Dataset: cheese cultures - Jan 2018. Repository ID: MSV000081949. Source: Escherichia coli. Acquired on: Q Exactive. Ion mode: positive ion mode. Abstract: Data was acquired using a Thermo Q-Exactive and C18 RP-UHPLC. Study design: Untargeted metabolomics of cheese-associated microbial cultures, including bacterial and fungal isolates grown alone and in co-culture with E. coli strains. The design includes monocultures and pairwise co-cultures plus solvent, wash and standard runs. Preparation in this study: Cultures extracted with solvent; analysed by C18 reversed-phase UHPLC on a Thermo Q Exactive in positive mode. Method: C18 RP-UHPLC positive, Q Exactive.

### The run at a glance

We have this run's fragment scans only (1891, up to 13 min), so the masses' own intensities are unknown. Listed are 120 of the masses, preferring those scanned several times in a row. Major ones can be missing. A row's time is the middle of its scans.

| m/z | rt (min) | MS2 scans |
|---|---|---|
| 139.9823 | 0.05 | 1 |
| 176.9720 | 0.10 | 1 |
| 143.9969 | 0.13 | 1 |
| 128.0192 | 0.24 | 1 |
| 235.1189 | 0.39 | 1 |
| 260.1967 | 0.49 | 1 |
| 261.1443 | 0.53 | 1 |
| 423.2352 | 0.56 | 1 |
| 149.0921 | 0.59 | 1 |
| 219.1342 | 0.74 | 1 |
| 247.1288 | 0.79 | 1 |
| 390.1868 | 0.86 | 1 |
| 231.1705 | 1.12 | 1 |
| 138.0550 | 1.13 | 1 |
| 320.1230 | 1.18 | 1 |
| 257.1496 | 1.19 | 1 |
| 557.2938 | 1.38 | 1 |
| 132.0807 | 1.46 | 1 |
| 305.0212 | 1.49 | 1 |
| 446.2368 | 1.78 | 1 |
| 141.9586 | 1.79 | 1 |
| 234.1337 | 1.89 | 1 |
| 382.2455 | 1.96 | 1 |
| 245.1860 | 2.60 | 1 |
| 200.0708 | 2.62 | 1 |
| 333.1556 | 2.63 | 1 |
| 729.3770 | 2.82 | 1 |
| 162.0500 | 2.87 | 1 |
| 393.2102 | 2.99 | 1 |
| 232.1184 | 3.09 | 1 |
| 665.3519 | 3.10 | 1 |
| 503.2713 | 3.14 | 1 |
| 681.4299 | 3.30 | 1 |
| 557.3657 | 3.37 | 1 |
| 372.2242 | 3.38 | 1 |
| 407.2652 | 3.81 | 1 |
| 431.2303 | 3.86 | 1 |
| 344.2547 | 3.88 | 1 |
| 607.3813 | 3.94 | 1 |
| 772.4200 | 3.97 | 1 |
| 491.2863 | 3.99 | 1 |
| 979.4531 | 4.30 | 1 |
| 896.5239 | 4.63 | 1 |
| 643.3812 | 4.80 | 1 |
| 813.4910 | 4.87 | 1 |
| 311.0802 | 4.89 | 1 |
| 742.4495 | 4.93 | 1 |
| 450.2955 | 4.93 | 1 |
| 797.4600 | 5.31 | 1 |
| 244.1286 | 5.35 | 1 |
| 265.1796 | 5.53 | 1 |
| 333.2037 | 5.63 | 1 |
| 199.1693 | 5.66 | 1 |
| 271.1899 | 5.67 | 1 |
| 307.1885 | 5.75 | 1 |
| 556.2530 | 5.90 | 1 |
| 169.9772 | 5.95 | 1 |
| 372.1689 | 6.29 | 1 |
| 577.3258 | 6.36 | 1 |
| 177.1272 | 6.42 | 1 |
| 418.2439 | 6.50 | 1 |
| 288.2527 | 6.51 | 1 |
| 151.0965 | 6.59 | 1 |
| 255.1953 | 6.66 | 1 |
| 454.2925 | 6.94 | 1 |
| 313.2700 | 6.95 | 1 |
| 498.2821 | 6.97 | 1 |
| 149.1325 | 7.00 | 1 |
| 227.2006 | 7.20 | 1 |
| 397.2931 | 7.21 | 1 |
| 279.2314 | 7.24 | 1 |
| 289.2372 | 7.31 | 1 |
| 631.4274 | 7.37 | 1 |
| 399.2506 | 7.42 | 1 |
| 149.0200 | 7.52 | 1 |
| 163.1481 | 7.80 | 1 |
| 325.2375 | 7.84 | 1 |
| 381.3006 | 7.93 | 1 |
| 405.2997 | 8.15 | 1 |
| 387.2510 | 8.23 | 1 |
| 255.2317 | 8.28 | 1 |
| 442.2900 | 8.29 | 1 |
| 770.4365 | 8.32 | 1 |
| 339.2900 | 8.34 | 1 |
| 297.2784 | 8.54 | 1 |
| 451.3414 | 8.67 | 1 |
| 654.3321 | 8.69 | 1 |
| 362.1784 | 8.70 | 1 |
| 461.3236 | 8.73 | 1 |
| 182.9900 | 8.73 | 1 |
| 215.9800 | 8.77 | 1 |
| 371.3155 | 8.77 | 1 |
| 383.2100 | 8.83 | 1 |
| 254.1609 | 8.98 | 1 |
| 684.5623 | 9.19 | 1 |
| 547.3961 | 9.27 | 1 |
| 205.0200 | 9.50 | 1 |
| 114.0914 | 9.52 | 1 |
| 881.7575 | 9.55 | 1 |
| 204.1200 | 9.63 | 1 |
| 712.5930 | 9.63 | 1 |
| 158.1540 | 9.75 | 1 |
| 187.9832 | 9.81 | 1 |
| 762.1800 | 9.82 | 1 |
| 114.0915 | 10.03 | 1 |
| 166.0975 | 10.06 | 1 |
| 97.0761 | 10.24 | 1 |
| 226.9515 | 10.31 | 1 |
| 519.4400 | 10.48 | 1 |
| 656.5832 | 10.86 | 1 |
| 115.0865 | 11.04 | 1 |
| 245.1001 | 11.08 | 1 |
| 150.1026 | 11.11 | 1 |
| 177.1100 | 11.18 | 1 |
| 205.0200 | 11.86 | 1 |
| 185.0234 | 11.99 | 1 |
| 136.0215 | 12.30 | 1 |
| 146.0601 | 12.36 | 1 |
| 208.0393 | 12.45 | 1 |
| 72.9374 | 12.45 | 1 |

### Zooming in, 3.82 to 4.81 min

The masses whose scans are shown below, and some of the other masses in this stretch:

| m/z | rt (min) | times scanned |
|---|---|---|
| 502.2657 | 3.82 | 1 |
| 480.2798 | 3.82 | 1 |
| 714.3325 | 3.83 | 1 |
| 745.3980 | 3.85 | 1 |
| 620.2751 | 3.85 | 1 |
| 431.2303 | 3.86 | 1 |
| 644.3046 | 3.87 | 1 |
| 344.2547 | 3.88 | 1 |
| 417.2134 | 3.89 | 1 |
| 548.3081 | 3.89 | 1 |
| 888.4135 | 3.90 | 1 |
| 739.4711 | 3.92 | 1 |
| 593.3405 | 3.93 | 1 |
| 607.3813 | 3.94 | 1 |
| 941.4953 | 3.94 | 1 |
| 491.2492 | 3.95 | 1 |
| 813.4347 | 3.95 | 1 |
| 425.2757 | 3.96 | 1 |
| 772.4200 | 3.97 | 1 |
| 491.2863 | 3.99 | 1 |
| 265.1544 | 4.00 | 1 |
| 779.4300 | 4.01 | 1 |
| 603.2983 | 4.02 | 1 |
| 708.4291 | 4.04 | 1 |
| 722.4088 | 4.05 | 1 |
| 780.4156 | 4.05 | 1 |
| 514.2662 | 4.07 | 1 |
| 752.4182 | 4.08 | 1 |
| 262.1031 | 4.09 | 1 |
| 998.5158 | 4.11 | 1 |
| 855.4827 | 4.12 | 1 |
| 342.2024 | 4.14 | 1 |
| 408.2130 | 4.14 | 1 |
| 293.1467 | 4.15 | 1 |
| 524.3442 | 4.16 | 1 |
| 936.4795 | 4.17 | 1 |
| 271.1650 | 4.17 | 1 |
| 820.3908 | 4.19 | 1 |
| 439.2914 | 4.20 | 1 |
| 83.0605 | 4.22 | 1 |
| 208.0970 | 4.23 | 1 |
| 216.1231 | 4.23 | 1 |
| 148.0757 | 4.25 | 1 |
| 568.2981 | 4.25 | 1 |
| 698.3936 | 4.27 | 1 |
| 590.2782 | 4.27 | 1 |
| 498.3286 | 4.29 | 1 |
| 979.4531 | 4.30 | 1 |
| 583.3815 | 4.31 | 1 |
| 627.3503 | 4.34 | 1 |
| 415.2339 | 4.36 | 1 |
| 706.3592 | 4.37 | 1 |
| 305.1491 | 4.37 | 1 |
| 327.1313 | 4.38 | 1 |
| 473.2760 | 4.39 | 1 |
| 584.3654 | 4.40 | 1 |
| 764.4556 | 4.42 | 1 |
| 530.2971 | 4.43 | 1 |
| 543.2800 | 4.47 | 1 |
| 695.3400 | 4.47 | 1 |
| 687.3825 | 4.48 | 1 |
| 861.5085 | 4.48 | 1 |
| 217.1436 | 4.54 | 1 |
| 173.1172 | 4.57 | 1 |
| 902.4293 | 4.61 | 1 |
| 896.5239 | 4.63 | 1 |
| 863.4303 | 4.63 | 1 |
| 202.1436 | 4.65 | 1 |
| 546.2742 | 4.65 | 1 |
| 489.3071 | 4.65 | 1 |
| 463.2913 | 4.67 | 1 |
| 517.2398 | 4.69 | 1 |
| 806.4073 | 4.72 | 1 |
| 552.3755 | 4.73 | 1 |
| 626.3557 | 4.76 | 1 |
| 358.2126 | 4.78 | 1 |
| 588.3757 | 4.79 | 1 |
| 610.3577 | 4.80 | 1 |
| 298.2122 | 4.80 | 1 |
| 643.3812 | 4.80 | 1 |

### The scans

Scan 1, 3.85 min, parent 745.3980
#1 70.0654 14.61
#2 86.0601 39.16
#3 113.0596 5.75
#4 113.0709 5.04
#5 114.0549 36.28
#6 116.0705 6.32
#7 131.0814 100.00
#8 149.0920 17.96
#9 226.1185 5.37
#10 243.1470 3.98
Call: Tentatively CC(=CC(=O)N(O)CCCC(N)C(=O)OCCC(C)=CC(=O)N(O)CCCC(N)C(=O)OCCC(C)=CC(=O)N(O)CCCC(N)C(=O)O)CCO or a related isomer (C33H56N6O13, [M+H]+). Likely class: Carboxylic acids and derivatives.
Peak assignments: m/z 70.0654 C4H8N+; m/z 86.0601 C4H8NO+; m/z 113.0596 C6H9O2+; m/z 113.0709 C5H9N2O+; m/z 114.0549 C5H8NO2+; m/z 116.0705 C5H10NO2+; m/z 131.0814 C5H11N2O2+; m/z 149.0920 C5H13N2O3+; m/z 226.1185 C10H16N3O3+
Chance of each structure for C33H56N6O13 [M+H]+: CC(=CC(=O)N(O)CCCC(N)C(=O)OCCC(C)=CC(=O)N(O)CCCC(N)C(=O)OCCC(C)=CC(=O)N(O)CCCC(N)C(=O)O)CCO: 0.40; Des(diserylglycyl)ferrirhodin, CC(=CC(=O)N(O)CCCC(N)C(O)=NC(CCCN(O)C(=O)C=C(C)CCO)C(O)=NC(CCCN(O)C(=O)C=C(C)CCO)C(=O)O)CCO: 0.17; none of these: 0.43

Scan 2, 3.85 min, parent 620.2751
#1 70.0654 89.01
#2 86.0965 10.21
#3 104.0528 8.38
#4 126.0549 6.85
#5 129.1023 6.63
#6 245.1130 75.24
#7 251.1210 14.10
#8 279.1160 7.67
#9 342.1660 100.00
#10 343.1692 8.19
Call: Ion C29H42N5O8S+, likely [M+H]+ of C29H41N5O8S; structure open. Likely class: Polypeptides.
Peak assignments: m/z 70.0654 C4H8N+; m/z 86.0965 C5H12N+; m/z 104.0528 C4H10NS+; m/z 126.0549 C6H8NO2+; m/z 129.1023 C6H13N2O+; m/z 245.1130 C10H17N2O5+; m/z 251.1210 C13H19N2OS+; m/z 342.1660 C15H24N3O6+
Chance of each structure for C29H41N5O8S [M+H]+: CSCCC(N)C(=O)NC(Cc1ccccc1)C(=O)N1CCCC1C(=O)N1CCCC1C(=O)NC(CCC(=O)O)C(=O)O (in silico): 0.22; none of these: 0.78

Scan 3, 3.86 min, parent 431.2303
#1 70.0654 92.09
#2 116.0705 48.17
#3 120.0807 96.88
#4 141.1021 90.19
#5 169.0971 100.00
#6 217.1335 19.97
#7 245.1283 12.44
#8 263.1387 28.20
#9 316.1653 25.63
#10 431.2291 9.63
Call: Ion C22H31N4O5+, likely [M+H]+ of C22H30N4O5; structure open. Likely class: Polypeptides.
Peak assignments: m/z 70.0654 C4H8N+; m/z 116.0705 C5H10NO2+; m/z 120.0807 C8H10N+; m/z 141.1021 C7H13N2O+; m/z 169.0971 C8H13N2O2+; m/z 217.1335 C13H17N2O+; m/z 245.1283 C14H17N2O2+; m/z 263.1387 C14H19N2O3+; m/z 316.1653 C17H22N3O3+; m/z 431.2291 precursor
Chance of each structure for C22H30N4O5 [M+H]+: CC(N)C(=O)N1CCCC1C(=O)NC(Cc1ccccc1)C(=O)N1CCCC1C(=O)O (in silico): 0.22; none of these: 0.78

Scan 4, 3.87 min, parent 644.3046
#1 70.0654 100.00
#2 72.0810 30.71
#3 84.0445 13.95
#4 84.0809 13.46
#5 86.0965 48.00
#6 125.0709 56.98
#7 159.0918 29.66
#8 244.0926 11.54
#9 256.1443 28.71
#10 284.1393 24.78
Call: Ion C30H42N7O9+, likely [M+H]+ of C30H41N7O9; structure open.
Peak assignments: m/z 70.0654 C4H8N+; m/z 72.0810 C4H10N+; m/z 84.0445 C4H6NO+; m/z 84.0809 C5H10N+; m/z 86.0965 C5H12N+; m/z 125.0709 C6H9N2O+; m/z 159.0918 C10H11N2+; m/z 244.0926 C9H14N3O5+; m/z 256.1443 C15H18N3O+; m/z 284.1393 C16H18N3O2+
Chance of each structure for C30H41N7O9 [M+H]+: CC(C)C(NC(=O)C(CCC(N)=O)NC(=O)C(CC(=O)O)NC(=O)C(Cc1c[nH]c2ccccc12)NC(=O)C1CCCN1)C(=O)O (in silico): 0.19; none of these: 0.81

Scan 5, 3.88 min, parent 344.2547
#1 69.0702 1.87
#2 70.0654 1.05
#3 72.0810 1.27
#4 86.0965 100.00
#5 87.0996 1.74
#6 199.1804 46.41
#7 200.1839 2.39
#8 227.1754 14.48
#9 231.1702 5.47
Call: Ion C17H34N3O4+, likely [M+H]+ of C17H33N3O4; structure open.
Peak assignments: m/z 86.0965 C5H12N+; m/z 199.1804 C11H23N2O+; m/z 227.1754 C12H23N2O2+; m/z 231.1702 C11H23N2O3+
Chance of each structure for C17H33N3O4 [M+H]+: Ile-Ile-Val, CCC(C)C(N)C(=O)NC(C(=O)NC(C(=O)O)C(C)C)C(C)CC: 0.18; Leu-Ile-Val, CCC(C)C(NC(=O)C(N)CC(C)C)C(=O)NC(C(=O)O)C(C)C: 0.07; Ile-Leu-Val, CCC(C)C(N)C(=O)NC(CC(C)C)C(=O)NC(C(=O)O)C(C)C: 0.07; Leu-Leu-Val, CC(C)CC(N)C(=O)NC(CC(C)C)C(=O)NC(C(=O)O)C(C)C: 0.05; none of these: 0.63

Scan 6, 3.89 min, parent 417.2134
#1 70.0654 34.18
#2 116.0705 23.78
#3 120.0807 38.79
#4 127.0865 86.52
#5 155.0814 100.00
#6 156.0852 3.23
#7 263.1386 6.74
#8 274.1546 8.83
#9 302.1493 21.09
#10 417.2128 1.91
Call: Ion C21H29N4O5+, likely [M+H]+ of C21H28N4O5; structure open. Likely class: Polypeptides.
Peak assignments: m/z 70.0654 C4H8N+; m/z 116.0705 C5H10NO2+; m/z 120.0807 C8H10N+; m/z 127.0865 C6H11N2O+; m/z 155.0814 C7H11N2O2+; m/z 263.1386 C14H19N2O3+; m/z 274.1546 C15H20N3O2+; m/z 302.1493 C16H20N3O3+; m/z 417.2128 precursor
Chance of each structure for C21H28N4O5 [M+H]+: NCC(=O)N1CCCC1C(=O)NC(Cc1ccccc1)C(=O)N1CCCC1C(=O)O (in silico): 0.21; none of these: 0.79

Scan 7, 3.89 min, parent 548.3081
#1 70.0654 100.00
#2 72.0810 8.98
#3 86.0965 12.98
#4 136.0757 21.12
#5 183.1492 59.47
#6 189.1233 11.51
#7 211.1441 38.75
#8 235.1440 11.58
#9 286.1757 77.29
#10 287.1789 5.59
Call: The ion is C27H42N5O7+. Likely class: Polypeptides.
Peak assignments: m/z 70.0654 C4H8N+; m/z 72.0810 C4H10N+; m/z 86.0965 C5H12N+; m/z 136.0757 C8H10NO+; m/z 183.1492 C10H19N2O+; m/z 189.1233 C8H17N2O3+; m/z 211.1441 C11H19N2O2+; m/z 235.1440 C13H19N2O2+; m/z 286.1757 C13H24N3O4+

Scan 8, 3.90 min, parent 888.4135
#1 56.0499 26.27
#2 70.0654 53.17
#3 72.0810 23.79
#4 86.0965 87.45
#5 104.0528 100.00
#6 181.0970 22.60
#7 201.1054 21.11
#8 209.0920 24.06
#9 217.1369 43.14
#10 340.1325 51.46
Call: Low-mass fragments fit 86.0965 C5H12N+, 72.0810 C4H10N+, 70.0654 C4H8N+, 56.0499 C3H6N+.

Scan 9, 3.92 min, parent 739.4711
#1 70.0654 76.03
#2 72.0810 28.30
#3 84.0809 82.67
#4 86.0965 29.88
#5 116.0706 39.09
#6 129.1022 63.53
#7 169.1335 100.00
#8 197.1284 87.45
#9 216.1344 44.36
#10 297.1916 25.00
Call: Ion C35H63N8O9+, likely [M+H]+ of C35H62N8O9; structure open. Likely class: Polypeptides.
Peak assignments: m/z 70.0654 C4H8N+; m/z 72.0810 C4H10N+; m/z 84.0809 C5H10N+; m/z 86.0965 C5H12N+; m/z 116.0706 C5H10NO2+; m/z 129.1022 C6H13N2O+; m/z 169.1335 C9H17N2O+; m/z 197.1284 C10H17N2O2+; m/z 216.1344 C9H18N3O3+

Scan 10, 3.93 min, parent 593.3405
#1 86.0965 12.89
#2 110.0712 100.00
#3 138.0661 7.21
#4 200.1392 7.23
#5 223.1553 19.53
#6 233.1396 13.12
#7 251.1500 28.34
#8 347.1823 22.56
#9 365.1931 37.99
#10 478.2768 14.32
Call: Ion C27H45N8O7+, likely [M+H]+ of C27H44N8O7; structure open. Likely class: Polypeptides.
Peak assignments: m/z 86.0965 C5H12N+; m/z 110.0712 C5H8N3+; m/z 138.0661 C6H8N3O+; m/z 200.1392 C9H18N3O2+; m/z 223.1553 C11H19N4O+; m/z 233.1396 C12H17N4O+; m/z 365.1931 C16H25N6O4+; m/z 478.2768 C22H36N7O5+

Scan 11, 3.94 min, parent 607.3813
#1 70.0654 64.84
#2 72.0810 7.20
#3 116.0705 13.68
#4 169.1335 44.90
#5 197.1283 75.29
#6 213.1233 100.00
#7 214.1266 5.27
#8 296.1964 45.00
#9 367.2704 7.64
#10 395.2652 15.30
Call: Tentatively CC(C)C(NC(=O)C1CCCN1)C(=O)NC(C(=O)NC(C(=O)N1CCCC1C(=O)N1CCCC1C(=O)O)C(C)C)C(C)C or a related isomer (C30H50N6O7, [M+H]+). Likely class: Polypeptides.
Peak assignments: m/z 70.0654 C4H8N+; m/z 72.0810 C4H10N+; m/z 116.0705 C5H10NO2+; m/z 169.1335 C9H17N2O+; m/z 197.1283 C10H17N2O2+; m/z 213.1233 C10H17N2O3+; m/z 296.1964 C15H26N3O3+; m/z 395.2652 C20H35N4O4+

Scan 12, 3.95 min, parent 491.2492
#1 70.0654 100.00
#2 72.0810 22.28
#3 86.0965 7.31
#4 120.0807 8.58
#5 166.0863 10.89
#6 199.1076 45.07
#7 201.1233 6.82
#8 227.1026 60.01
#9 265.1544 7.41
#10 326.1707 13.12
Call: Ion C24H35N4O7+, likely [M+H]+ of C24H34N4O7; structure open. Likely class: Polypeptides.
Peak assignments: m/z 70.0654 C4H8N+; m/z 72.0810 C4H10N+; m/z 86.0965 C5H12N+; m/z 120.0807 C8H10N+; m/z 166.0863 C9H12NO2+; m/z 199.1076 C9H15N2O3+; m/z 201.1233 C9H17N2O3+; m/z 227.1026 C10H15N2O4+; m/z 265.1544 C14H21N2O3+; m/z 326.1707 C15H24N3O5+
Chance of each structure for C24H34N4O7 [M+H]+: CC(C)C(NC(=O)C(CCC(=O)O)NC(=O)C1CCCN1)C(=O)NC(Cc1ccccc1)C(=O)O (in silico): 0.22; none of these: 0.78

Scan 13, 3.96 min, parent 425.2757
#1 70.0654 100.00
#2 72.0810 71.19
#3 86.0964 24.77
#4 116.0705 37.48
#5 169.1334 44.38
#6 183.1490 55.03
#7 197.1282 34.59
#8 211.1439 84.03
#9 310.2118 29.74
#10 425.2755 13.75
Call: Ion C21H37N4O5+, likely [M+H]+ of C21H36N4O5; structure open.
Peak assignments: m/z 70.0654 C4H8N+; m/z 72.0810 C4H10N+; m/z 86.0964 C5H12N+; m/z 116.0705 C5H10NO2+; m/z 169.1334 C9H17N2O+; m/z 183.1490 C10H19N2O+; m/z 197.1282 C10H17N2O2+; m/z 211.1439 C11H19N2O2+; m/z 310.2118 C16H28N3O3+; m/z 425.2755 precursor
Chance of each structure for C21H36N4O5 [M+H]+: CC(C)CC(N)C(=O)N1CCCC1C(=O)NC(C(=O)N1CCCC1C(=O)O)C(C)C (in silico): 0.11; CCC(C)C(N)C(=O)N1CCCC1C(=O)NC(C(=O)N1CCCC1C(=O)O)C(C)C (in silico): 0.03; none of these: 0.86

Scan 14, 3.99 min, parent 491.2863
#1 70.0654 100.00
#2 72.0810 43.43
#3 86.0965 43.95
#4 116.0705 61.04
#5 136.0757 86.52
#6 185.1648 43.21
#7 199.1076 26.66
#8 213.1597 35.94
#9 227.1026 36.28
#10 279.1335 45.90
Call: Ion C25H39N4O6+, likely [M+H]+ of C25H38N4O6; structure open. Likely class: Polypeptides.
Peak assignments: m/z 70.0654 C4H8N+; m/z 72.0810 C4H10N+; m/z 86.0965 C5H12N+; m/z 116.0705 C5H10NO2+; m/z 136.0757 C8H10NO+; m/z 185.1648 C10H21N2O+; m/z 199.1076 C9H15N2O3+; m/z 213.1597 C11H21N2O2+; m/z 227.1026 C10H15N2O4+; m/z 279.1335 C14H19N2O4+
Chance of each structure for C25H38N4O6 [M+H]+: CC(C)CC(N)C(=O)NC(C(=O)NC(Cc1ccc(O)cc1)C(=O)N1CCCC1C(=O)O)C(C)C (in silico): 0.08; CCC(C)C(N)C(=O)NC(C(=O)NC(Cc1ccc(O)cc1)C(=O)N1CCCC1C(=O)O)C(C)C (in silico): 0.03; none of these: 0.89

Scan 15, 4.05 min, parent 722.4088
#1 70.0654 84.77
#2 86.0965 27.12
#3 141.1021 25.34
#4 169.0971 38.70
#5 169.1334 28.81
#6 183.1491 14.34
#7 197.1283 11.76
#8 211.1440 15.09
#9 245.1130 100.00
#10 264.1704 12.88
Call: Ion C34H56N7O10+, likely [M+H]+ of C34H55N7O10; structure open.
Peak assignments: m/z 70.0654 C4H8N+; m/z 86.0965 C5H12N+; m/z 141.1021 C7H13N2O+; m/z 169.0971 C8H13N2O2+; m/z 169.1334 C9H17N2O+; m/z 183.1491 C10H19N2O+; m/z 197.1283 C10H17N2O2+; m/z 211.1440 C11H19N2O2+; m/z 245.1130 C10H17N2O5+; m/z 264.1704 C14H22N3O2+
Chance of each structure for C34H55N7O10 [M+H]+: CC(C)CC(NC(=O)C1CCCN1C(=O)C(C)N)C(=O)N1CCCC1C(=O)NC(C(=O)N1CCCC1C(=O)NC(CCC(=O)O)C(=O)O)C(C)C (in silico): 0.17; none of these: 0.83

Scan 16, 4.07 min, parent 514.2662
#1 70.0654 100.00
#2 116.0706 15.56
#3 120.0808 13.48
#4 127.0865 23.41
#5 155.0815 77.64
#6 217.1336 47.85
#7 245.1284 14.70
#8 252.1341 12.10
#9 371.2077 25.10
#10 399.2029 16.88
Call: Ion C26H36N5O6+, likely [M+H]+ of C26H35N5O6; structure open. Likely class: Polypeptides.
Peak assignments: m/z 70.0654 C4H8N+; m/z 116.0706 C5H10NO2+; m/z 120.0808 C8H10N+; m/z 127.0865 C6H11N2O+; m/z 155.0815 C7H11N2O2+; m/z 217.1336 C13H17N2O+; m/z 245.1284 C14H17N2O2+; m/z 252.1341 C12H18N3O3+; m/z 371.2077 C20H27N4O3+; m/z 399.2029 C21H27N4O4+
Chance of each structure for C26H35N5O6 [M+H]+: O=C(NCC(=O)N1CCCC1C(=O)NC(Cc1ccccc1)C(=O)N1CCCC1C(=O)O)C1CCCN1 (in silico): 0.21; none of these: 0.79

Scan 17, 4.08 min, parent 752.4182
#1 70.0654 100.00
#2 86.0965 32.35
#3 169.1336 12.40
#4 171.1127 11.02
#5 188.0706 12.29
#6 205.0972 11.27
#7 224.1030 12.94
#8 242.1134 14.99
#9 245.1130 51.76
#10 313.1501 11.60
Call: Low-mass fragments fit 171.1127 C8H15N2O2+, 169.1336 C9H17N2O+, 86.0965 C5H12N+, 70.0654 C4H8N+.

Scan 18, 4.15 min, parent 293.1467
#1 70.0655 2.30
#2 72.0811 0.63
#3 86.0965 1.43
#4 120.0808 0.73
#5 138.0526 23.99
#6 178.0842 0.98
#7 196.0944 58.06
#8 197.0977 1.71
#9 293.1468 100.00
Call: Ion C13H22N2NaO4+, likely [M+Na]+ of C13H22N2O4; structure open. Likely class: Carboxylic acids and derivatives.
Peak assignments: m/z 138.0526 C5H9NNaO2+; m/z 196.0944 C8H15NNaO3+; m/z 293.1468 precursor
Chance of each structure for C13H22N2O4 [M+Na]+: CCC(C)C(NC(C)=O)C(=O)N1CCCC1C(=O)O (in silico): 0.06; CC(=O)NC(CC(C)C)C(=O)N1CCCC1C(=O)O: 0.04; none of these: 0.90

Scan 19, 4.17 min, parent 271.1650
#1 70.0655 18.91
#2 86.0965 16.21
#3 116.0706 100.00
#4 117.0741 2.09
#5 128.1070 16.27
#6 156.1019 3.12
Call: Comes out with scan 18, and together they fit one molecule, C13H22N2O4, as [M+Na]+ there and [M+H]+ here. So this ion is probably C13H23N2O4+.
Peak assignments: m/z 70.0655 C4H8N+; m/z 86.0965 C5H12N+; m/z 116.0706 C5H10NO2+; m/z 128.1070 C7H14NO+
Chance of each structure for C13H22N2O4 [M+H]+: CC(=O)NC(CC(C)C)C(=O)N1CCCC1C(=O)O: 0.10; CCC(C)C(NC(C)=O)C(=O)N1CCCC1C(=O)O (in silico): 0.07; none of these: 0.83

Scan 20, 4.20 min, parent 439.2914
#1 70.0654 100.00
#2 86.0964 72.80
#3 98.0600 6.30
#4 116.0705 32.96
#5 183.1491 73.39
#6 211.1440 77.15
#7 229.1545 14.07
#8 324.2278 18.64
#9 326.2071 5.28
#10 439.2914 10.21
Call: Ion C22H39N4O5+, likely [M+H]+ of C22H38N4O5; structure open. Likely class: Polypeptides.
Peak assignments: m/z 70.0654 C4H8N+; m/z 86.0964 C5H12N+; m/z 98.0600 C5H8NO+; m/z 116.0705 C5H10NO2+; m/z 183.1491 C10H19N2O+; m/z 211.1440 C11H19N2O2+; m/z 229.1545 C11H21N2O3+; m/z 324.2278 C17H30N3O3+; m/z 326.2071 C16H28N3O4+; m/z 439.2914 precursor
Chance of each structure for C22H38N4O5 [M+H]+: CC(C)CC(N)C(=O)N1CCCC1C(=O)N1CCCC1C(=O)NC(CC(C)C)C(=O)O: 0.04; CCC(C)C(NC(=O)C1CCCN1C(=O)C1CCCN1C(=O)C(N)CC(C)C)C(=O)O (in silico): 0.04; CCC(C)C(N)C(=O)N1CCCC1C(=O)N1CCCC1C(=O)NC(C(=O)O)C(C)CC (in silico): 0.03; CCC(C)C(N)C(=O)N1CCCC1C(=O)N1CCCC1C(=O)NC(CC(C)C)C(=O)O (in silico): 0.03; none of these: 0.86

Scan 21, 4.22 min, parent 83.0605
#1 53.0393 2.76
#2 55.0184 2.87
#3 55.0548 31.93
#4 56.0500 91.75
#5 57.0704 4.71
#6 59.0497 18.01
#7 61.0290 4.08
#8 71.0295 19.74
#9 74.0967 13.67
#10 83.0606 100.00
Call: Ion C4H7N2+, likely [M+H]+ of C4H6N2; structure open.
Peak assignments: m/z 56.0500 C3H6N+; m/z 83.0606 precursor
Chance of each structure for C4H6N2 [M+H]+: Fomepizole, Cc1cn[nH]c1: 0.48; 4-methylimidazole, Cc1cnc[nH]1: 0.06; none of these: 0.46

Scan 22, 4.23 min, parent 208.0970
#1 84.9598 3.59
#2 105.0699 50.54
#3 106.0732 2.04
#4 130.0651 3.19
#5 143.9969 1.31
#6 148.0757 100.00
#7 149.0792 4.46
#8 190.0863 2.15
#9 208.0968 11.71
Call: Ion C11H14NO3+, likely [M+H]+ of C11H13NO3; structure open.
Peak assignments: m/z 105.0699 C8H9+; m/z 148.0757 C9H10NO+; m/z 208.0968 precursor
Chance of each structure for C11H13NO3 [M+H]+: methyl 2-oxo-2-(2-phenylethylamino)acetate, COC(=O)C(=O)NCCc1ccccc1: 0.22; 3-oxo-3-(2-phenylethylamino)propanoic acid, O=C(O)CC(=O)NCCc1ccccc1 (in silico): 0.14; none of these: 0.64

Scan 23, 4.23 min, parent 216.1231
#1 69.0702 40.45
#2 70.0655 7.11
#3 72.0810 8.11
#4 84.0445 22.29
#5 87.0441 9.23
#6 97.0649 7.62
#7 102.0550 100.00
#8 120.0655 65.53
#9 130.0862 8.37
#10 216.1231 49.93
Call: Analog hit: Thr-C5:0 | CCCCC(=O)NC(C(=O)O)C(C)O | [M+H]+ | delta +12.0000 | +C. Formula C10H17NO4, [M+H]+.
Peak assignments: m/z 69.0702 C5H9+; m/z 84.0445 C4H6NO+; m/z 87.0441 C4H7O2+; m/z 97.0649 C6H9O+; m/z 102.0550 C4H8NO2+; m/z 120.0655 C4H10NO3+; m/z 216.1231 precursor

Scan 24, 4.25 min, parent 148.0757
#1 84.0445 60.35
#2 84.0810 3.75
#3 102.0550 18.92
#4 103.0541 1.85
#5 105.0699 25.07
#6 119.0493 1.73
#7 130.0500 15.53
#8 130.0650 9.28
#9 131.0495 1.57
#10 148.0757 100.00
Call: The ion is C9H10NO+.
Peak assignments: m/z 84.0445 C4H6NO+; m/z 105.0699 C8H9+; m/z 130.0650 C9H8N+; m/z 148.0757 precursor

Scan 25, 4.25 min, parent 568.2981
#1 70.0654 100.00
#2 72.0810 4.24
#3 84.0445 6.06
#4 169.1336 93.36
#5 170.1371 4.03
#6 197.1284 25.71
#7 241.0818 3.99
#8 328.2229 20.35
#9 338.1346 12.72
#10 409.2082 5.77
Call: Ion C26H42N5O9+, likely [M+H]+ of C26H41N5O9; structure open. Likely class: Polypeptides.
Peak assignments: m/z 70.0654 C4H8N+; m/z 72.0810 C4H10N+; m/z 84.0445 C4H6NO+; m/z 169.1336 C9H17N2O+; m/z 197.1284 C10H17N2O2+; m/z 328.2229 C16H30N3O4+; m/z 338.1346 C15H20N3O6+; m/z 409.2082 C19H29N4O6+
Chance of each structure for C26H41N5O9 [M+H]+: CC(C)CC(NC(=O)C(NC(=O)C1CCCN1C(=O)C(CCC(=O)O)NC(=O)C1CCC(=O)N1)C(C)C)C(=O)O (in silico): 0.12; none of these: 0.88

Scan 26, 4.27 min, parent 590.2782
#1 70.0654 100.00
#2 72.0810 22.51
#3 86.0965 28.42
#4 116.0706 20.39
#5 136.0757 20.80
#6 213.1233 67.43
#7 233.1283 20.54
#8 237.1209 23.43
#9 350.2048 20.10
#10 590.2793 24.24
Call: Comes out with scan 25, and together they fit one molecule, C26H41N5O9, as [M+H]+ there and [M+Na]+ here. So this ion is probably C26H41N5NaO9+.
Peak assignments: m/z 70.0654 C4H8N+; m/z 72.0810 C4H10N+; m/z 86.0965 C5H12N+; m/z 116.0706 C5H10NO2+; m/z 136.0757 C8H10NO+; m/z 213.1233 C10H17N2O3+; m/z 233.1283 C13H17N2O2+; m/z 237.1209 C10H18N2NaO3+; m/z 590.2793 precursor

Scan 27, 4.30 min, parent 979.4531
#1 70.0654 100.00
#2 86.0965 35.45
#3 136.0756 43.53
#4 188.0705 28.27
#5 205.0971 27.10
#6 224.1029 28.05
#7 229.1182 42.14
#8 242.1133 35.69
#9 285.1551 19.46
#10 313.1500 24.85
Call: Low-mass fragments fit 136.0756 C8H10NO+, 86.0965 C5H12N+, 70.0654 C4H8N+.

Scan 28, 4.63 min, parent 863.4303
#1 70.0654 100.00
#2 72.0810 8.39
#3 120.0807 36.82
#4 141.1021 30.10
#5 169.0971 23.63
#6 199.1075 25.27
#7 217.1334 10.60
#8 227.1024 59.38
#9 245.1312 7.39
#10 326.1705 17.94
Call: Ion C43H59N8O11+, likely [M+H]+ of C43H58N8O11; structure open. Likely class: Polypeptides.
Peak assignments: m/z 70.0654 C4H8N+; m/z 72.0810 C4H10N+; m/z 120.0807 C8H10N+; m/z 141.1021 C7H13N2O+; m/z 169.0971 C8H13N2O2+; m/z 199.1075 C9H15N2O3+; m/z 217.1334 C13H17N2O+; m/z 227.1024 C10H15N2O4+; m/z 326.1705 C15H24N3O5+

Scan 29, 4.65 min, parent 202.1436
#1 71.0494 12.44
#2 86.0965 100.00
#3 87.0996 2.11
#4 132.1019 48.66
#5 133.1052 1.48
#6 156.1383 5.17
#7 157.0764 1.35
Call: Ion C10H20NO3+, likely [M+H]+ of C10H19NO3; structure open. Likely class: Carboxylic acids and derivatives.
Peak assignments: m/z 71.0494 C4H7O+; m/z 86.0965 C5H12N+; m/z 132.1019 C6H14NO2+; m/z 156.1383 C9H18NO+

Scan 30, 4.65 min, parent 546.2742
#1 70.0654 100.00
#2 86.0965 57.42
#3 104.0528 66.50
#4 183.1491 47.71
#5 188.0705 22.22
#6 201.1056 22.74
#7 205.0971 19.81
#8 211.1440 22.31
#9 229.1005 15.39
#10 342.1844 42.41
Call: Ion C27H40N5O5S+, likely [M+H]+ of C27H39N5O5S; structure open.
Peak assignments: m/z 70.0654 C4H8N+; m/z 86.0965 C5H12N+; m/z 104.0528 C4H10NS+; m/z 183.1491 C10H19N2O+; m/z 188.0705 C11H10NO2+; m/z 201.1056 C9H17N2OS+; m/z 205.0971 C11H13N2O2+; m/z 211.1440 C11H19N2O2+
Chance of each structure for C27H39N5O5S [M+H]+: CSCCC(N)C(=O)N1CCCC1C(=O)NC(CC(C)C)C(=O)NC(Cc1c[nH]c2ccccc12)C(=O)O (in silico): 0.08; CCC(C)C(NC(=O)C1CCCN1C(=O)C(N)CCSC)C(=O)NC(Cc1c[nH]c2ccccc12)C(=O)O (in silico): 0.06; none of these: 0.86

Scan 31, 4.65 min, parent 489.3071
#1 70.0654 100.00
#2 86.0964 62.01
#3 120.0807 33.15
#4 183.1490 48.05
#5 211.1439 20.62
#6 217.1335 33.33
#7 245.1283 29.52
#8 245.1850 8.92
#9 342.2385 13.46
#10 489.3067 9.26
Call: Ion C26H41N4O5+, likely [M+H]+ of C26H40N4O5; structure open. Likely class: Polypeptides.
Peak assignments: m/z 70.0654 C4H8N+; m/z 86.0964 C5H12N+; m/z 120.0807 C8H10N+; m/z 183.1490 C10H19N2O+; m/z 211.1439 C11H19N2O2+; m/z 217.1335 C13H17N2O+; m/z 245.1283 C14H17N2O2+; m/z 245.1850 C12H25N2O3+; m/z 342.2385 C17H32N3O4+; m/z 489.3067 precursor
Chance of each structure for C26H40N4O5 [M+H]+: CCC(C)C(NC(=O)C(NC(=O)C1CCCN1C(=O)C(N)Cc1ccccc1)C(C)CC)C(=O)O (in silico): 0.08; CCC(C)C(NC(=O)C1CCCN1C(=O)C(N)Cc1ccccc1)C(=O)NC(CC(C)C)C(=O)O (in silico): 0.04; CCC(C)C(NC(=O)C(CC(C)C)NC(=O)C1CCCN1C(=O)C(N)Cc1ccccc1)C(=O)O (in silico): 0.03; none of these: 0.85

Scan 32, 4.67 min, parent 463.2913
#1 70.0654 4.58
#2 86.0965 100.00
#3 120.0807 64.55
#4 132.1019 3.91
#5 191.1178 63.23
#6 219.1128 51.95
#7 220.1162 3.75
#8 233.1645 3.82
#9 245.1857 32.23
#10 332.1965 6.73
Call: Ion C24H39N4O5+, likely [M+H]+ of C24H38N4O5; structure open. Likely class: Polypeptides.
Peak assignments: m/z 70.0654 C4H8N+; m/z 86.0965 C5H12N+; m/z 120.0807 C8H10N+; m/z 191.1178 C11H15N2O+; m/z 219.1128 C12H15N2O2+; m/z 245.1857 C12H25N2O3+; m/z 332.1965 C18H26N3O3+
Chance of each structure for C24H38N4O5 [M+H]+: CC(C)CC(NC(=O)C(CC(C)C)NC(=O)C(Cc1ccccc1)NC(=O)C(C)N)C(=O)O (in silico): 0.14; CCC(C)C(NC(=O)C(CC(C)C)NC(=O)C(Cc1ccccc1)NC(=O)C(C)N)C(=O)O (in silico): 0.04; none of these: 0.82

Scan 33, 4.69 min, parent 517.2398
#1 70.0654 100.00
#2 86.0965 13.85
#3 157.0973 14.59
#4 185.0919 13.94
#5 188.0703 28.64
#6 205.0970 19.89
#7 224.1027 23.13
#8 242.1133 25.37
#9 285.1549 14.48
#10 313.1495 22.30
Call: Ion C24H33N6O7+, likely [M+H]+ of C24H32N6O7; structure open. Likely class: Polypeptides.
Peak assignments: m/z 70.0654 C4H8N+; m/z 86.0965 C5H12N+; m/z 157.0973 C7H13N2O2+; m/z 185.0919 C8H13N2O3+; m/z 188.0703 C11H10NO2+; m/z 205.0970 C11H13N2O2+; m/z 224.1027 C10H14N3O3+; m/z 242.1133 C10H16N3O4+; m/z 285.1549 C12H21N4O4+; m/z 313.1495 C13H21N4O5+
Chance of each structure for C24H32N6O7 [M+H]+: CC(NC(=O)CNC(=O)C(CO)NC(=O)C1CCCN1)C(=O)NC(Cc1c[nH]c2ccccc12)C(=O)O (in silico): 0.23; none of these: 0.77

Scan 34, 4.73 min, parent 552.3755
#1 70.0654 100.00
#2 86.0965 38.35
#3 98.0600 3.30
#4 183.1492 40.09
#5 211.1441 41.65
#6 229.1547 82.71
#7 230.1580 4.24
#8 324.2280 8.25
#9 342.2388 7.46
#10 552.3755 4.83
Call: Ion C28H50N5O6+, likely [M+H]+ of C28H49N5O6; structure open.
Peak assignments: m/z 70.0654 C4H8N+; m/z 86.0965 C5H12N+; m/z 183.1492 C10H19N2O+; m/z 211.1441 C11H19N2O2+; m/z 229.1547 C11H21N2O3+; m/z 324.2280 C17H30N3O3+; m/z 342.2388 C17H32N3O4+; m/z 552.3755 precursor
Chance of each structure for C28H49N5O6 [M+H]+: CC(C)CC(N)C(=O)N1CCCC1C(=O)NC(CC(C)C)C(=O)N1CCCC1C(=O)NC(CC(C)C)C(=O)O: 0.22; CCC(C)C(N)C(=O)N1CCCC1C(=O)NC(C(=O)N1CCCC1C(=O)NC(C(=O)O)C(C)CC)C(C)CC (in silico): 0.14; none of these: 0.64

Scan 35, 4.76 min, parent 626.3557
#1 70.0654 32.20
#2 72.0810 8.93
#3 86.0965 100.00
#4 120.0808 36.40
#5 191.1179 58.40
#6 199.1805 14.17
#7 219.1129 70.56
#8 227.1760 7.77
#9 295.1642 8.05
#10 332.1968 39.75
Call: The ion is C33H48N5O7+.
Peak assignments: m/z 70.0654 C4H8N+; m/z 72.0810 C4H10N+; m/z 86.0965 C5H12N+; m/z 120.0808 C8H10N+; m/z 191.1179 C11H15N2O+; m/z 199.1805 C11H23N2O+; m/z 219.1129 C12H15N2O2+; m/z 227.1760 C12H23N2O2+; m/z 295.1642 C15H23N2O4+; m/z 332.1968 C18H26N3O3+

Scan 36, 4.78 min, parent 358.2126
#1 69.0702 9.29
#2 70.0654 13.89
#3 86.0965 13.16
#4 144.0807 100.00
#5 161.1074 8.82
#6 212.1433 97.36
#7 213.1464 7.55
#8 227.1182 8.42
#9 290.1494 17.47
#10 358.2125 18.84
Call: The ion is C20H28N3O3+. Likely class: Carboxylic acids and derivatives.
Peak assignments: m/z 69.0702 C5H9+; m/z 70.0654 C4H8N+; m/z 86.0965 C5H12N+; m/z 144.0807 C10H10N+; m/z 161.1074 C10H13N2+; m/z 212.1433 C15H18N+; m/z 227.1182 C14H15N2O+; m/z 290.1494 C15H20N3O3+; m/z 358.2125 precursor

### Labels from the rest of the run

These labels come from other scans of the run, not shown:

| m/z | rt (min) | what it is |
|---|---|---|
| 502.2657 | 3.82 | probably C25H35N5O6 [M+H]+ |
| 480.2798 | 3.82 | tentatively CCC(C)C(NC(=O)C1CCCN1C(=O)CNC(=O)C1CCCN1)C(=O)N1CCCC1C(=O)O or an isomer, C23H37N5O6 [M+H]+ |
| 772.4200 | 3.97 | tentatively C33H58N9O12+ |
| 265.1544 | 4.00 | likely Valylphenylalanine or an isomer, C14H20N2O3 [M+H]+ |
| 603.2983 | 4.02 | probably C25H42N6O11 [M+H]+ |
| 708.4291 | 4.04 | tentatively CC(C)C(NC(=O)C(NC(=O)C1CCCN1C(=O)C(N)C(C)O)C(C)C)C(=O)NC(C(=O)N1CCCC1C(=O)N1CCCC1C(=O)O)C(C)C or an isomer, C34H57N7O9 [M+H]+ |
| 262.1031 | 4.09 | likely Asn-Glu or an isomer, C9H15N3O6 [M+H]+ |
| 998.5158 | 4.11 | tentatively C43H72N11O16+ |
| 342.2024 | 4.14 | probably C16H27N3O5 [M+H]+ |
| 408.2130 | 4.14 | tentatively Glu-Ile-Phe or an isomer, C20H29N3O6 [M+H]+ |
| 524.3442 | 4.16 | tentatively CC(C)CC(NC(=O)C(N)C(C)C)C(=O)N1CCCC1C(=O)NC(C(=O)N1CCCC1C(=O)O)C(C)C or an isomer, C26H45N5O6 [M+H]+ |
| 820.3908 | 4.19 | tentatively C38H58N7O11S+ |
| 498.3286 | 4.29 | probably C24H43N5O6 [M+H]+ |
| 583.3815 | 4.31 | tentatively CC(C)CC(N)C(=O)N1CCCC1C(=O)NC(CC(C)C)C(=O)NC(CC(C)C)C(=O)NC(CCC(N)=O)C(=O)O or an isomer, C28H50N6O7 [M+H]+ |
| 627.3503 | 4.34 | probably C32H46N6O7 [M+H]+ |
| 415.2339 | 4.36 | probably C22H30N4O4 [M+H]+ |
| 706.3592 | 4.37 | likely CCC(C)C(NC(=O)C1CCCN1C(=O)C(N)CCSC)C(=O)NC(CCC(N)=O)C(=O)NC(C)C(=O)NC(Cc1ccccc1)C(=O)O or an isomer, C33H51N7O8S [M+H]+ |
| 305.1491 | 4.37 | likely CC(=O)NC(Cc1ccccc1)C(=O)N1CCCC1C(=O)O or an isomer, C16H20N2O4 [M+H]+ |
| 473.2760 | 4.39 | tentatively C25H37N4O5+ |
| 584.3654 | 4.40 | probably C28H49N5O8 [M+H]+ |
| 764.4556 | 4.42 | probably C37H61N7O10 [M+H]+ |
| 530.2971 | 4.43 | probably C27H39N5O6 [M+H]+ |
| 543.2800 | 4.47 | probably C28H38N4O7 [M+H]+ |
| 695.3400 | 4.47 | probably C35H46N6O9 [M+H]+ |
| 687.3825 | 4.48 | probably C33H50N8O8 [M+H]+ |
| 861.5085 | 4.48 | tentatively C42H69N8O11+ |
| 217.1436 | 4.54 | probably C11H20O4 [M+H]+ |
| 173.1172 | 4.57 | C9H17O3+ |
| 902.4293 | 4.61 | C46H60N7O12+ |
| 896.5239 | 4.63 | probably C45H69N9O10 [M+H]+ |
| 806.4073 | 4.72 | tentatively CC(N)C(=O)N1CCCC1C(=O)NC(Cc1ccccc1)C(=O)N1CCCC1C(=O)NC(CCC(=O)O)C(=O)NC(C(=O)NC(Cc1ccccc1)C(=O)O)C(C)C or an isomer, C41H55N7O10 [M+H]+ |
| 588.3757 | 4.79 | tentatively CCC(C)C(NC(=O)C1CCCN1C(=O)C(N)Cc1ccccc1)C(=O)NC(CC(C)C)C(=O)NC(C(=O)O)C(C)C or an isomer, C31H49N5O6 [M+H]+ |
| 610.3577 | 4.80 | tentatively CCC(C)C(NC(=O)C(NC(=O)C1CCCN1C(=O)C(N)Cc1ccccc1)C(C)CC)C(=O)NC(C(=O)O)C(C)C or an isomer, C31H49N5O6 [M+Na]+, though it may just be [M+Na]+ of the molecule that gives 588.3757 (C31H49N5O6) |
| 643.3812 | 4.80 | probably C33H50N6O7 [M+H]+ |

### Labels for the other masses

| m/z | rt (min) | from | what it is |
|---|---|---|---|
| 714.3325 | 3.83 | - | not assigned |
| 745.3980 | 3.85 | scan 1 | tentatively CC(=CC(=O)N(O)CCCC(N)C(=O)OCCC(C)=CC(=O)N(O)CCCC(N)C(=O)OCCC(C)=CC(=O)N(O)CCCC(N)C(=O)O)CCO or an isomer, C33H56N6O13 [M+H]+ |
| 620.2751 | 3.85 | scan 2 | probably C29H41N5O8S [M+H]+ |
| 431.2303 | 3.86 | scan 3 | probably C22H30N4O5 [M+H]+ |
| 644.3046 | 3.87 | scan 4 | probably C30H41N7O9 [M+H]+ |
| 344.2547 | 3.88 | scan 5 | probably C17H33N3O4 [M+H]+ |
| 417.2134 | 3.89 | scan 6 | probably C21H28N4O5 [M+H]+ |
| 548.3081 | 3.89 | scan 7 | C27H42N5O7+ |
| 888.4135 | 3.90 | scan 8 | not assigned |
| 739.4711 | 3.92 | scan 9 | probably C35H62N8O9 [M+H]+ |
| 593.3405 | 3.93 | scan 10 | probably C27H44N8O7 [M+H]+ |
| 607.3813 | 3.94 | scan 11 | tentatively CC(C)C(NC(=O)C1CCCN1)C(=O)NC(C(=O)NC(C(=O)N1CCCC1C(=O)N1CCCC1C(=O)O)C(C)C)C(C)C or an isomer, C30H50N6O7 [M+H]+ |
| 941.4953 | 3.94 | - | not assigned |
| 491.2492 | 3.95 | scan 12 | probably C24H34N4O7 [M+H]+ |
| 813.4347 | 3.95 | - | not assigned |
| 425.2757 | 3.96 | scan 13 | probably C21H36N4O5 [M+H]+ |
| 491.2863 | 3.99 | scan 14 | probably C25H38N4O6 [M+H]+ |
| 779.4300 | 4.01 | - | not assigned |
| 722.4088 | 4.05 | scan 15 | probably C34H55N7O10 [M+H]+ |
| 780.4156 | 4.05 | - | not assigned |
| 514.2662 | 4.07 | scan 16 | probably C26H35N5O6 [M+H]+ |
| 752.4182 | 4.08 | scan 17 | not assigned |
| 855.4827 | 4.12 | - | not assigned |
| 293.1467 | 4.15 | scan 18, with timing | probably [M+Na]+ of the molecule that gives 271.1650 (C13H22N2O4) |
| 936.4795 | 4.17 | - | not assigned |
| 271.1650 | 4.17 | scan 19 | probably C13H22N2O4 [M+H]+ |
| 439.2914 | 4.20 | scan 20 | probably C22H38N4O5 [M+H]+ |
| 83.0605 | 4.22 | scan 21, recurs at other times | probably C4H6N2 [M+H]+ (perhaps background, or a peak's tail) |
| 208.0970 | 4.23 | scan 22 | probably C11H13NO3 [M+H]+ |
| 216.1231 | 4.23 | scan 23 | probably C10H17NO4 [M+H]+ |
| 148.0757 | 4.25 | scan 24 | C9H10NO+ |
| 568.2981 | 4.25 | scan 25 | probably C26H41N5O9 [M+H]+ |
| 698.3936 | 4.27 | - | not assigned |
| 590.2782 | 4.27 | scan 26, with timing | probably [M+Na]+ of the molecule that gives 568.2981 (C26H41N5O9) |
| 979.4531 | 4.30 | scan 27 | not assigned |
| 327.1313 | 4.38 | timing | probably [M+Na]+ of the molecule that gives 305.1491 (likely CC(=O)NC(Cc1ccccc1)C(=O)N1CCCC1C(=O)O or an isomer) |
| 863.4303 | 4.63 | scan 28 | probably C43H58N8O11 [M+H]+ |
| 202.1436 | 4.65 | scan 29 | probably C10H19NO3 [M+H]+ |
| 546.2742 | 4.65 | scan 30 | probably C27H39N5O5S [M+H]+ |
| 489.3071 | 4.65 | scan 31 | probably C26H40N4O5 [M+H]+ |
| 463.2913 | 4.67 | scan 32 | probably C24H38N4O5 [M+H]+ |
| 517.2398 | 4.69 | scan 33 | probably C24H32N6O7 [M+H]+ |
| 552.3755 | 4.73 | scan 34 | probably C28H49N5O6 [M+H]+ |
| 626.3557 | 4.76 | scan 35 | C33H48N5O7+ |
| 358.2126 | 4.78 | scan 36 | C20H28N3O3+ |
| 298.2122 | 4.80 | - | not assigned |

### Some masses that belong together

- At 4.17 min, 2 masses probably come from one molecule, C13H22N2O4: 271.1650 [M+H]+ and 293.1467 [M+Na]+.
- At 4.25 min, 2 masses probably come from one molecule, C26H41N5O9: 568.2981 [M+H]+ and 590.2782 [M+Na]+.
- At 4.37 min, 2 masses probably come from one molecule, likely CC(=O)NC(Cc1ccccc1)C(=O)N1CCCC1C(=O)O or an isomer (C16H20N2O4): 305.1491 [M+H]+ and 327.1313 [M+Na]+.